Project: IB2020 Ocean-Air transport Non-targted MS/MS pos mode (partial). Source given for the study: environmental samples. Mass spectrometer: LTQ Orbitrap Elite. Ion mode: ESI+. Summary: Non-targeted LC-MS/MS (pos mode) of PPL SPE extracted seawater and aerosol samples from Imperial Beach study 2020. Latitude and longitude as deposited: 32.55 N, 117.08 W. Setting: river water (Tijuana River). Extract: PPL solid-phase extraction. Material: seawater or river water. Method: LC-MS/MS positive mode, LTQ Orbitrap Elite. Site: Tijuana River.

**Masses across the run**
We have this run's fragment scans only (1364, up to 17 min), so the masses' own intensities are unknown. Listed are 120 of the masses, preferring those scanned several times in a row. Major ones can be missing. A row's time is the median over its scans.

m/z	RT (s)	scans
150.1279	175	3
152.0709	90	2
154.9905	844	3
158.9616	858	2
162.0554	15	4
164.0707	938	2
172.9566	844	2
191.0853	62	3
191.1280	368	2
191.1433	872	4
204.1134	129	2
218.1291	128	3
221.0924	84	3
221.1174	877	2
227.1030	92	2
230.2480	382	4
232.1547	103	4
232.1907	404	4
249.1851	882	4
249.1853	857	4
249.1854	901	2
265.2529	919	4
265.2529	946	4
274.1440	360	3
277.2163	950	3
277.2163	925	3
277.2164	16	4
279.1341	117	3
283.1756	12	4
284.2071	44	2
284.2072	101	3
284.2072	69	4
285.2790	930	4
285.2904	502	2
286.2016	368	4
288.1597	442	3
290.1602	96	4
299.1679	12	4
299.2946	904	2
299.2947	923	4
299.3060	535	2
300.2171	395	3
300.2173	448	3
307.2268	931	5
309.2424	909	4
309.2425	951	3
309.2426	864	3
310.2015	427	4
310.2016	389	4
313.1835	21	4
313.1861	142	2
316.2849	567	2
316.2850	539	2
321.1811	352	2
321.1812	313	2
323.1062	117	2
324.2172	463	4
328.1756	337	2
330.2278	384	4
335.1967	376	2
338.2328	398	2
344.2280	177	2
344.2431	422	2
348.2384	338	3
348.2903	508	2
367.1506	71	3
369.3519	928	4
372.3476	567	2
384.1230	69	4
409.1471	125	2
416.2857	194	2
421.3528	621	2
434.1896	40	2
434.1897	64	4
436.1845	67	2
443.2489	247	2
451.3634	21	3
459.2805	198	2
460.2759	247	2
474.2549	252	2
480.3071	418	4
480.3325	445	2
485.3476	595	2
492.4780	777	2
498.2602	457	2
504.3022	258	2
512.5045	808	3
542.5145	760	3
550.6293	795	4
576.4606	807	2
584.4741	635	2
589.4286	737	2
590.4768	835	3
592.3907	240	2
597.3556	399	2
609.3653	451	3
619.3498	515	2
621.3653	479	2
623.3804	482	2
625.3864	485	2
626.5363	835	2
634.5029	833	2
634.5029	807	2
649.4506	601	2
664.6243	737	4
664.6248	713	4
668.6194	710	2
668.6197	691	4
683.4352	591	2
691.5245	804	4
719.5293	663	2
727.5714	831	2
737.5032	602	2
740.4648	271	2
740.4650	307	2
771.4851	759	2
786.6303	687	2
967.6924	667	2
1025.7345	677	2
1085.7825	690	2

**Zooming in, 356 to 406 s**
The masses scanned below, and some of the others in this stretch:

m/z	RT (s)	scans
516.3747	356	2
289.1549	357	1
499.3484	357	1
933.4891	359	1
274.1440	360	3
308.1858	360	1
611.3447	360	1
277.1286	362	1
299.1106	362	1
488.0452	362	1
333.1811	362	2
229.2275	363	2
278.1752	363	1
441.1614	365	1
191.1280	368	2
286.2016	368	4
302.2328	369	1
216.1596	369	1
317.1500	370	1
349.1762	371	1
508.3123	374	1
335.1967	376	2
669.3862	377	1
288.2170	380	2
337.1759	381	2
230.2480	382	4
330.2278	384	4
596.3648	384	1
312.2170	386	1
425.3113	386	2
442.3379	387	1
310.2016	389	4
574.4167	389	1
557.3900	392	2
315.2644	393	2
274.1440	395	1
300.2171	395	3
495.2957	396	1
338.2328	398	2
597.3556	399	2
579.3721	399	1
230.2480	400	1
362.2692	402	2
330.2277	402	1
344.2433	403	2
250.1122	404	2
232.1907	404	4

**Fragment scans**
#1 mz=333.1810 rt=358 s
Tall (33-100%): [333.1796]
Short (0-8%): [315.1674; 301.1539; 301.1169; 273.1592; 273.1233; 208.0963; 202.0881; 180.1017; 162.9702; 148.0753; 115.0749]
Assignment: Ion formula C18H25N2O4+; adduct and structure open.
Assigned peaks: 333.1796 precursor; 301.1539 C17H21N2O3+ (CH4O lost); 273.1592 C16H21N2O2+ (C2H4O2 lost); 273.1233 C15H17N2O3+ (C3H8O lost); 208.0963 C11H14NO3+ (C7H11NO lost); 180.1017 C10H14NO2+ (C8H11NO2 lost); 148.0753 C9H10NO+ (C9H15NO3 lost); 115.0749 C6H11O2+

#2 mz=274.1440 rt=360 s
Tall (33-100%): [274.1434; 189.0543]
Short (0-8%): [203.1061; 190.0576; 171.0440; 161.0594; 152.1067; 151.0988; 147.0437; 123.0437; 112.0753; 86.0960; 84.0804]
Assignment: [M+H]+ of C16H19NO3; best candidate, uncertain: O=C(C=CC=Cc1ccc(O)c(O)c1)N1CCCCC1. Class: Piperidines.
Assigned peaks: 274.1434 precursor; 189.0543 C11H9O3+ (C5H11N lost); 161.0594 C10H9O2+ (C6H11NO lost); 152.1067 C9H14NO+ (C7H6O2 lost); 123.0437 C7H7O2+ (C9H13NO lost); 112.0753 C6H10NO+ (C10H10O2 lost); 86.0960 C5H12N+ (C11H8O3 lost)
Possible structures for C16H19NO3 [M+H]+ (probability): O=C(C=CC=Cc1ccc(O)c(O)c1)N1CCCCC1 66%; other 34%

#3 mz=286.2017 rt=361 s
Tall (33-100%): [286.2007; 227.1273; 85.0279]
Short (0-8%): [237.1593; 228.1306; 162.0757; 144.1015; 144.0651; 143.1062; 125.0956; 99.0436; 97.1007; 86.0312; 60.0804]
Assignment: Ion formula C15H28NO4+; adduct and structure open.
Assigned peaks: 286.2007 precursor; 227.1273 C12H19O4+ (C3H9N lost); 144.1015 C7H14NO2+ (C8H14O2 lost); 125.0956 C8H13O+ (C7H15NO3 lost); 97.1007 C7H13+ (C8H15NO4 lost); 85.0279 C4H5O2+; 60.0804 C3H10N+

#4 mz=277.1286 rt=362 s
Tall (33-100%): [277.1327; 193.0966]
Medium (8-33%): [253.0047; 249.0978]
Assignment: Best ion formula, uncertain: C12H21O7+. This scan alone may not settle the call.

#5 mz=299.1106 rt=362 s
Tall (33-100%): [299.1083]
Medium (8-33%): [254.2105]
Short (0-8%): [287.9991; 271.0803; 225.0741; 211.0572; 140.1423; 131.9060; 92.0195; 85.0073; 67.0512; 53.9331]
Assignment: Best ion formula, uncertain: C12H20NaO7+. This scan alone may not settle the call.

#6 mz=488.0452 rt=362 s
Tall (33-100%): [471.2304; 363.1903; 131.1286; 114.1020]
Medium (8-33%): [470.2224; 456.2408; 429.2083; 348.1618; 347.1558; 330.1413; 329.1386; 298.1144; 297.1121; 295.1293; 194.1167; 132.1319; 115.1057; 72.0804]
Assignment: By mass alone: 131.1286 C5H15N4+, 114.1020 C5H12N3+, 72.0804 C4H10N+.

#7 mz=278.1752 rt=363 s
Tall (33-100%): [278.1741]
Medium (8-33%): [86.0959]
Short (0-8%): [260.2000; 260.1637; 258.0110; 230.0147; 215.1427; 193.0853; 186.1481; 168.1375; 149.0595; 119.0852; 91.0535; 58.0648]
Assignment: [M+H]+ of C16H23NO3, probably O=C(CCCCc1ccc(O)c(O)c1)N1CCCCC1. Class: Piperidines.
Assigned peaks: 278.1741 precursor; 260.1637 C16H22NO2+ (H2O lost); 193.0853 C11H13O3+ from *C(=O)CCCCc1ccc(O)c(O)c1; 186.1481 C10H20NO2+ (C6H4O lost); 168.1375 C10H18NO+ from *CCCCC(=O)N1CCCCC1; 91.0535 C7H7+ benzyl/tropylium; 86.0959 C5H12N+ from *N1CCCCC1
Possible structures for C16H23NO3 [M+H]+ (probability): O=C(CCCCc1ccc(O)c(O)c1)N1CCCCC1 77%; other 23%

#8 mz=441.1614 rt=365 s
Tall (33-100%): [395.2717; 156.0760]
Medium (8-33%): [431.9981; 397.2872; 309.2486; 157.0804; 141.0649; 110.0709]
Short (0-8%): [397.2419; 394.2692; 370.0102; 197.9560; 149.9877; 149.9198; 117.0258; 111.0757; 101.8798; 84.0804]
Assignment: By mass alone: 156.0760 C6H10N3O2+, 141.0649 C6H9N2O2+, 110.0709 C5H8N3+, 84.0804 C5H10N+. Commonly read as 110.0709 (histidine immonium), though other structures fit.

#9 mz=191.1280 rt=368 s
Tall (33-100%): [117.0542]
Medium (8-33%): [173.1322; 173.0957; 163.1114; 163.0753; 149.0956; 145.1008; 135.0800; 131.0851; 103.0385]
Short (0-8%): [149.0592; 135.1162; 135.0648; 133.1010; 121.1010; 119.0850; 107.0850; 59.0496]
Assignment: Ion C9H19O4+, likely [M+H]+ of C9H18O4; structure open.
Assigned peaks: 135.0648 C5H11O4+ (C4H8 lost); 119.0850 C9H11+; 117.0542 C5H9O3+ (C4H10O lost); 107.0850 C8H11+; 103.0385 C4H7O3+ (C5H12O lost); 59.0496 C3H7O+ (C6H12O3 lost)

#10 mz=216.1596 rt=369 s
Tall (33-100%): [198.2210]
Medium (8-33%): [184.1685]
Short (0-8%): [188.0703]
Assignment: Ion formula C11H22NO3+; adduct and structure open. This scan alone may not settle the call.

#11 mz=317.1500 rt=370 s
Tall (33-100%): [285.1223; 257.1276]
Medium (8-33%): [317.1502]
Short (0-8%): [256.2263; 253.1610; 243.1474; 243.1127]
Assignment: Ion C17H21N2O4+, likely [M+H]+ of C17H20N2O4; structure open.
Assigned peaks: 317.1502 precursor; 285.1223 C16H17N2O3+ (CH4O lost); 257.1276 C15H17N2O2+ (C2H4O2 lost)

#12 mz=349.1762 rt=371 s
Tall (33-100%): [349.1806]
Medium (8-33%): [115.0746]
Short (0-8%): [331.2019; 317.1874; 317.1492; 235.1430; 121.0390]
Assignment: Tentative formulas, best first: C18H25N2O5+ 0.71. The first would be C18H24N2O5 as [M+H]+. Under C18H25N2O5+: peaks explained: 317.1492 C17H21N2O4+, 235.1430 C13H19N2O2+, 121.0390 C6H5N2O+, 115.0746 C6H11O2+. Neutral losses: CH4O to 317.1492.

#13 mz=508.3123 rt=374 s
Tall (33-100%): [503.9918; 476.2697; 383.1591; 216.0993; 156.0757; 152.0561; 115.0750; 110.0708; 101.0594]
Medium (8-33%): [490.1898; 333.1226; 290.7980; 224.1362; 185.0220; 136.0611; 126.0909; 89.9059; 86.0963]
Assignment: Ion formula C24H46NO10+; adduct and structure open. This scan alone may not settle the call.

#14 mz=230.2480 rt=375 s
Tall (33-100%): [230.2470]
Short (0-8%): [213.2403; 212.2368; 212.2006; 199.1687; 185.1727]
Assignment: Ion C14H32NO+, likely [M+H]+ of C14H31NO; structure open.
Assigned peaks: 230.2470 precursor; 212.2368 C14H30N+ (H2O lost)
Possible structures for C14H31NO [M+H]+ (probability): 12-(dimethylamino)dodecan-6-ol, CCCCCC(O)CCCCCCN(C)C 8%; 12-(dimethylamino)dodecan-2-ol, CC(O)CCCCCCCCCCN(C)C 5%; 1-(dimethylamino)dodecan-2-ol, CCCCCCCCCCC(O)CN(C)C 4%; other 83%

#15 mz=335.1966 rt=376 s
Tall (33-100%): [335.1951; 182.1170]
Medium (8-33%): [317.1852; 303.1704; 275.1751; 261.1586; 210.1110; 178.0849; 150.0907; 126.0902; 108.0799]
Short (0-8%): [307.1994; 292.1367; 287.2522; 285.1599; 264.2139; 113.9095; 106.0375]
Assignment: Ion C18H27N2O4+, likely [M+H]+ of C18H26N2O4; structure open.
Assigned peaks: 335.1951 precursor; 317.1852 C18H25N2O3+ (H2O lost); 307.1994 C17H27N2O3+ (CO lost); 275.1751 C16H23N2O2+ (C2H4O2 lost); 261.1586 C15H21N2O2+ (C3H6O2 lost); 210.1110 C11H16NO3+ (C7H11NO lost); 182.1170 C10H16NO2+ (C8H11NO2 lost); 178.0849 C10H12NO2+ (C8H15NO2 lost); 150.0907 C9H12NO+ (C9H15NO3 lost); 126.0902 C7H12NO+; 108.0799 C7H10N+

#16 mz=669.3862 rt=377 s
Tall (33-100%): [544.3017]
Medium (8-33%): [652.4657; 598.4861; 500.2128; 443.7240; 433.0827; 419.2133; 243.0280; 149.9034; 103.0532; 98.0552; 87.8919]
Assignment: Best ion formula, uncertain: C36H53N4O8+. This scan alone may not settle the call.
Assigned peaks: 544.3017 C31H44O8+•; 500.2128 C26H32N2O8+•; 243.0280 C13H7O5+; 103.0532 C8H7+

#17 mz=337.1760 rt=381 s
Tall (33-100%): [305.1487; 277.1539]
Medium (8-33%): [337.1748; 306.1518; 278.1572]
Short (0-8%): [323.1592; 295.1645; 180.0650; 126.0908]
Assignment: Best ion formula, uncertain: C17H25N2O5+.
Assigned peaks: 337.1748 precursor; 305.1487 C16H21N2O4+ (CH4O lost); 277.1539 C15H21N2O3+ (C2H4O2 lost); 180.0650 C9H10NO3+ (C8H15NO2 lost)

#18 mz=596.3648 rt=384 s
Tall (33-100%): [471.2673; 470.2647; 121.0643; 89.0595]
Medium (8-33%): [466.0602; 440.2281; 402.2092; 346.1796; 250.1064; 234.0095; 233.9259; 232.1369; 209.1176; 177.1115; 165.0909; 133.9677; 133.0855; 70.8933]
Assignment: Best ion formula, uncertain: C28H54NO12+.

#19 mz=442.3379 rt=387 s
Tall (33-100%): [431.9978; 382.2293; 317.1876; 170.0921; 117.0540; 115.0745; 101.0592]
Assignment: Ion formula C21H48NO8+; adduct and structure open. This scan alone may not settle the call.

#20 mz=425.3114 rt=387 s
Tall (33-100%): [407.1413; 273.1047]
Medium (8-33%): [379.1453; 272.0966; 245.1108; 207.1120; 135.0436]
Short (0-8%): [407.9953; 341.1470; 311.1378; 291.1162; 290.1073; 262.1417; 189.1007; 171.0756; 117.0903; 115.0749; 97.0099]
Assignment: Best ion formula, uncertain: C21H45O8+. This scan alone may not settle the call.

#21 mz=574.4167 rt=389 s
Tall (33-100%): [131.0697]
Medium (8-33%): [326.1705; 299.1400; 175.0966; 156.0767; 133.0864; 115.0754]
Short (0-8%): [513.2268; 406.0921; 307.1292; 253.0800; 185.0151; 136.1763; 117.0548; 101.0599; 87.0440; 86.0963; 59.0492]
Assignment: Ion C27H60NO11+, likely [M+NH4]+ of C27H56O11; structure open. This scan alone may not settle the call.
Assigned peaks: 175.0966 C8H15O4+; 131.0697 C6H11O3+; 117.0548 C5H9O3+; 115.0754 C6H11O2+; 101.0599 C5H9O2+; 87.0440 C4H7O2+; 59.0492 C3H7O+

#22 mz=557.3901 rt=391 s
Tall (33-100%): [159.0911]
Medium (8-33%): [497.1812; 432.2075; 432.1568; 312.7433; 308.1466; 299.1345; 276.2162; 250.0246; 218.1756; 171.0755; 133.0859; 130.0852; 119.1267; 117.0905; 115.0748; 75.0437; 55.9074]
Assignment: Ion formula C27H57O11+; adduct and structure open. This scan alone may not settle the call.

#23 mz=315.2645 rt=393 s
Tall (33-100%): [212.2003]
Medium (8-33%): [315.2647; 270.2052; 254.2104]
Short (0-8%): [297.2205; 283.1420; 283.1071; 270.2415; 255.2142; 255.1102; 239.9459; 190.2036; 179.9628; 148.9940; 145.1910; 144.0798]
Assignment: Best ion formula, uncertain: C17H35N2O3+.
Assigned peaks: 315.2647 precursor; 270.2415 C16H32NO2+ (CH3NO lost); 270.2052 C15H28NO3+ (C2H7N lost); 254.2104 C15H28NO2+ (C2H7NO lost); 212.2003 C13H26NO+ (C4H9NO2 lost)

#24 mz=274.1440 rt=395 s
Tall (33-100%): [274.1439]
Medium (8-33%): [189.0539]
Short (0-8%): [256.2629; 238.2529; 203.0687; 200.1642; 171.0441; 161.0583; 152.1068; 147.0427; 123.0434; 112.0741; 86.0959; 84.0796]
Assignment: [M+H]+ of C16H19NO3; best candidate, uncertain: O=C(C=CC=Cc1ccc(O)c(O)c1)N1CCCCC1.
Assigned peaks: 274.1439 precursor; 203.0687 C12H11O3+ (C4H9N lost); 189.0539 C11H9O3+ (C5H11N lost); 161.0583 C10H9O2+ (C6H11NO lost); 152.1068 C9H14NO+ (C7H6O2 lost); 123.0434 C7H7O2+ (C9H13NO lost); 86.0959 C5H12N+ (C11H8O3 lost)
Possible structures for C16H19NO3 [M+H]+ (probability): O=C(C=CC=Cc1ccc(O)c(O)c1)N1CCCCC1 63%; other 37%

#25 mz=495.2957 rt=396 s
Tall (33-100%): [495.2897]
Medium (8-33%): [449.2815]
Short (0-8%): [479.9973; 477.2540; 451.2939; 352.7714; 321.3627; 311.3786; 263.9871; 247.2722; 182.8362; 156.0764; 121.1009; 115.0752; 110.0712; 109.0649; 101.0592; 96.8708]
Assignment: By mass alone: 156.0764 C6H10N3O2+, 121.1009 C9H13+, 115.0752 C6H11O2+, 110.0712 C5H8N3+, 101.0592 C5H9O2+. Commonly read as 110.0712 (histidine immonium), though other structures fit.

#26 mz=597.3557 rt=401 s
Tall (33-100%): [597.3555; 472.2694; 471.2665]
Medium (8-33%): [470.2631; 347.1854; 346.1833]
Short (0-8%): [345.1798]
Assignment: Ion C33H47N4O6+, likely [M+H]+ of C33H46N4O6; structure open. What was isolated is the M+2 isotope of that ion.

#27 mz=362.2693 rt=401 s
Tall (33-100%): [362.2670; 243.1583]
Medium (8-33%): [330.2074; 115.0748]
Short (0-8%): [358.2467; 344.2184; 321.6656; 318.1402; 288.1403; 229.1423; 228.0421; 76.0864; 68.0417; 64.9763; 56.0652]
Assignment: Best ion formula, uncertain: C22H36NO3+. This scan alone may not settle the call.

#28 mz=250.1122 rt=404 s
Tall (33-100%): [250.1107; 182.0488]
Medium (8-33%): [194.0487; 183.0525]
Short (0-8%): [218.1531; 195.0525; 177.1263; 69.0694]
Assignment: [M+H]+ of C11H15N5S; best candidate, uncertain: N-(3-methylbut-2-enyl)-2-methylsulfanyl-7H-purin-6-amine, CSc1nc(NCC=C(C)C)c2[nH]cnc2n1.
Assigned peaks: 250.1107 precursor; 194.0487 C7H8N5S+ (C4H8 lost); 182.0488 C6H8N5S+ (C5H8 lost)
Possible structures for C11H15N5S [M+H]+ (probability): N-(3-methylbut-2-enyl)-2-methylsulfanyl-7H-purin-6-amine, CSc1nc(NCC=C(C)C)c2[nH]cnc2n1 61%; other 39%

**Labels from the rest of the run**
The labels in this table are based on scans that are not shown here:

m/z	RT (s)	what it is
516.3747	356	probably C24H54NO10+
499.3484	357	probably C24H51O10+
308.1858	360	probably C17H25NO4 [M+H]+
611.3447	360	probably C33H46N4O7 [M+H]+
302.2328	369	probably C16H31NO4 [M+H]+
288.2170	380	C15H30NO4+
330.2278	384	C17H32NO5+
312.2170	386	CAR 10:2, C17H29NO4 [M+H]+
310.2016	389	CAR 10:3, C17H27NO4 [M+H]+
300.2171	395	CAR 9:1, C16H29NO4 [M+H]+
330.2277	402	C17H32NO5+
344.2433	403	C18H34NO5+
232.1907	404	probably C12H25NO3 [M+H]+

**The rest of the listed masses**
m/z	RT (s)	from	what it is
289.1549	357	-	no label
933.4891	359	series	likely a PEG-type polymer or detergent, one of a series 44.026 Da apart in neutral mass
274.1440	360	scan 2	tentatively O=C(C=CC=Cc1ccc(O)c(O)c1)N1CCCCC1, C16H19NO3 [M+H]+
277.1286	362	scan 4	tentatively C12H21O7+
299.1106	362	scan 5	tentatively C12H20NaO7+
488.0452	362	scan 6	no label
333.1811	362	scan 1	C18H25N2O4+
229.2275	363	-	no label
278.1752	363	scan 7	likely O=C(CCCCc1ccc(O)c(O)c1)N1CCCCC1, C16H23NO3 [M+H]+
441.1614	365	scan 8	no label
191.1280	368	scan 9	probably C9H18O4 [M+H]+
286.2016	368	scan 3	C15H28NO4+
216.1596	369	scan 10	probably C11H22NO3+
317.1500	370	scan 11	probably C17H20N2O4 [M+H]+
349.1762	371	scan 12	no label
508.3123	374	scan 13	probably C24H46NO10+
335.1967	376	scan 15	probably C18H26N2O4 [M+H]+
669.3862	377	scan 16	tentatively C36H53N4O8+
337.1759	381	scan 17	tentatively C17H25N2O5+
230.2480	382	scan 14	probably C14H31NO [M+H]+
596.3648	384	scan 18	tentatively C28H54NO12+
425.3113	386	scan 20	tentatively C21H45O8+
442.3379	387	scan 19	probably C21H48NO8+
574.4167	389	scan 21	probably C27H56O11 [M+NH4]+
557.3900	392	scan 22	probably C27H57O11+
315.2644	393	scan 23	tentatively C17H35N2O3+
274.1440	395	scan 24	tentatively O=C(C=CC=Cc1ccc(O)c(O)c1)N1CCCCC1, C16H19NO3 [M+H]+
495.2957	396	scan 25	no label
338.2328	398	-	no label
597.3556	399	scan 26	perhaps an isotope peak of C33H47N4O6+
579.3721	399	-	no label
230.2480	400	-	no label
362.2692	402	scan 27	tentatively C22H36NO3+
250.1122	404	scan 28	tentatively N-(3-methylbut-2-enyl)-2-methylsulfanyl-7H-purin-6-amine, C11H15N5S [M+H]+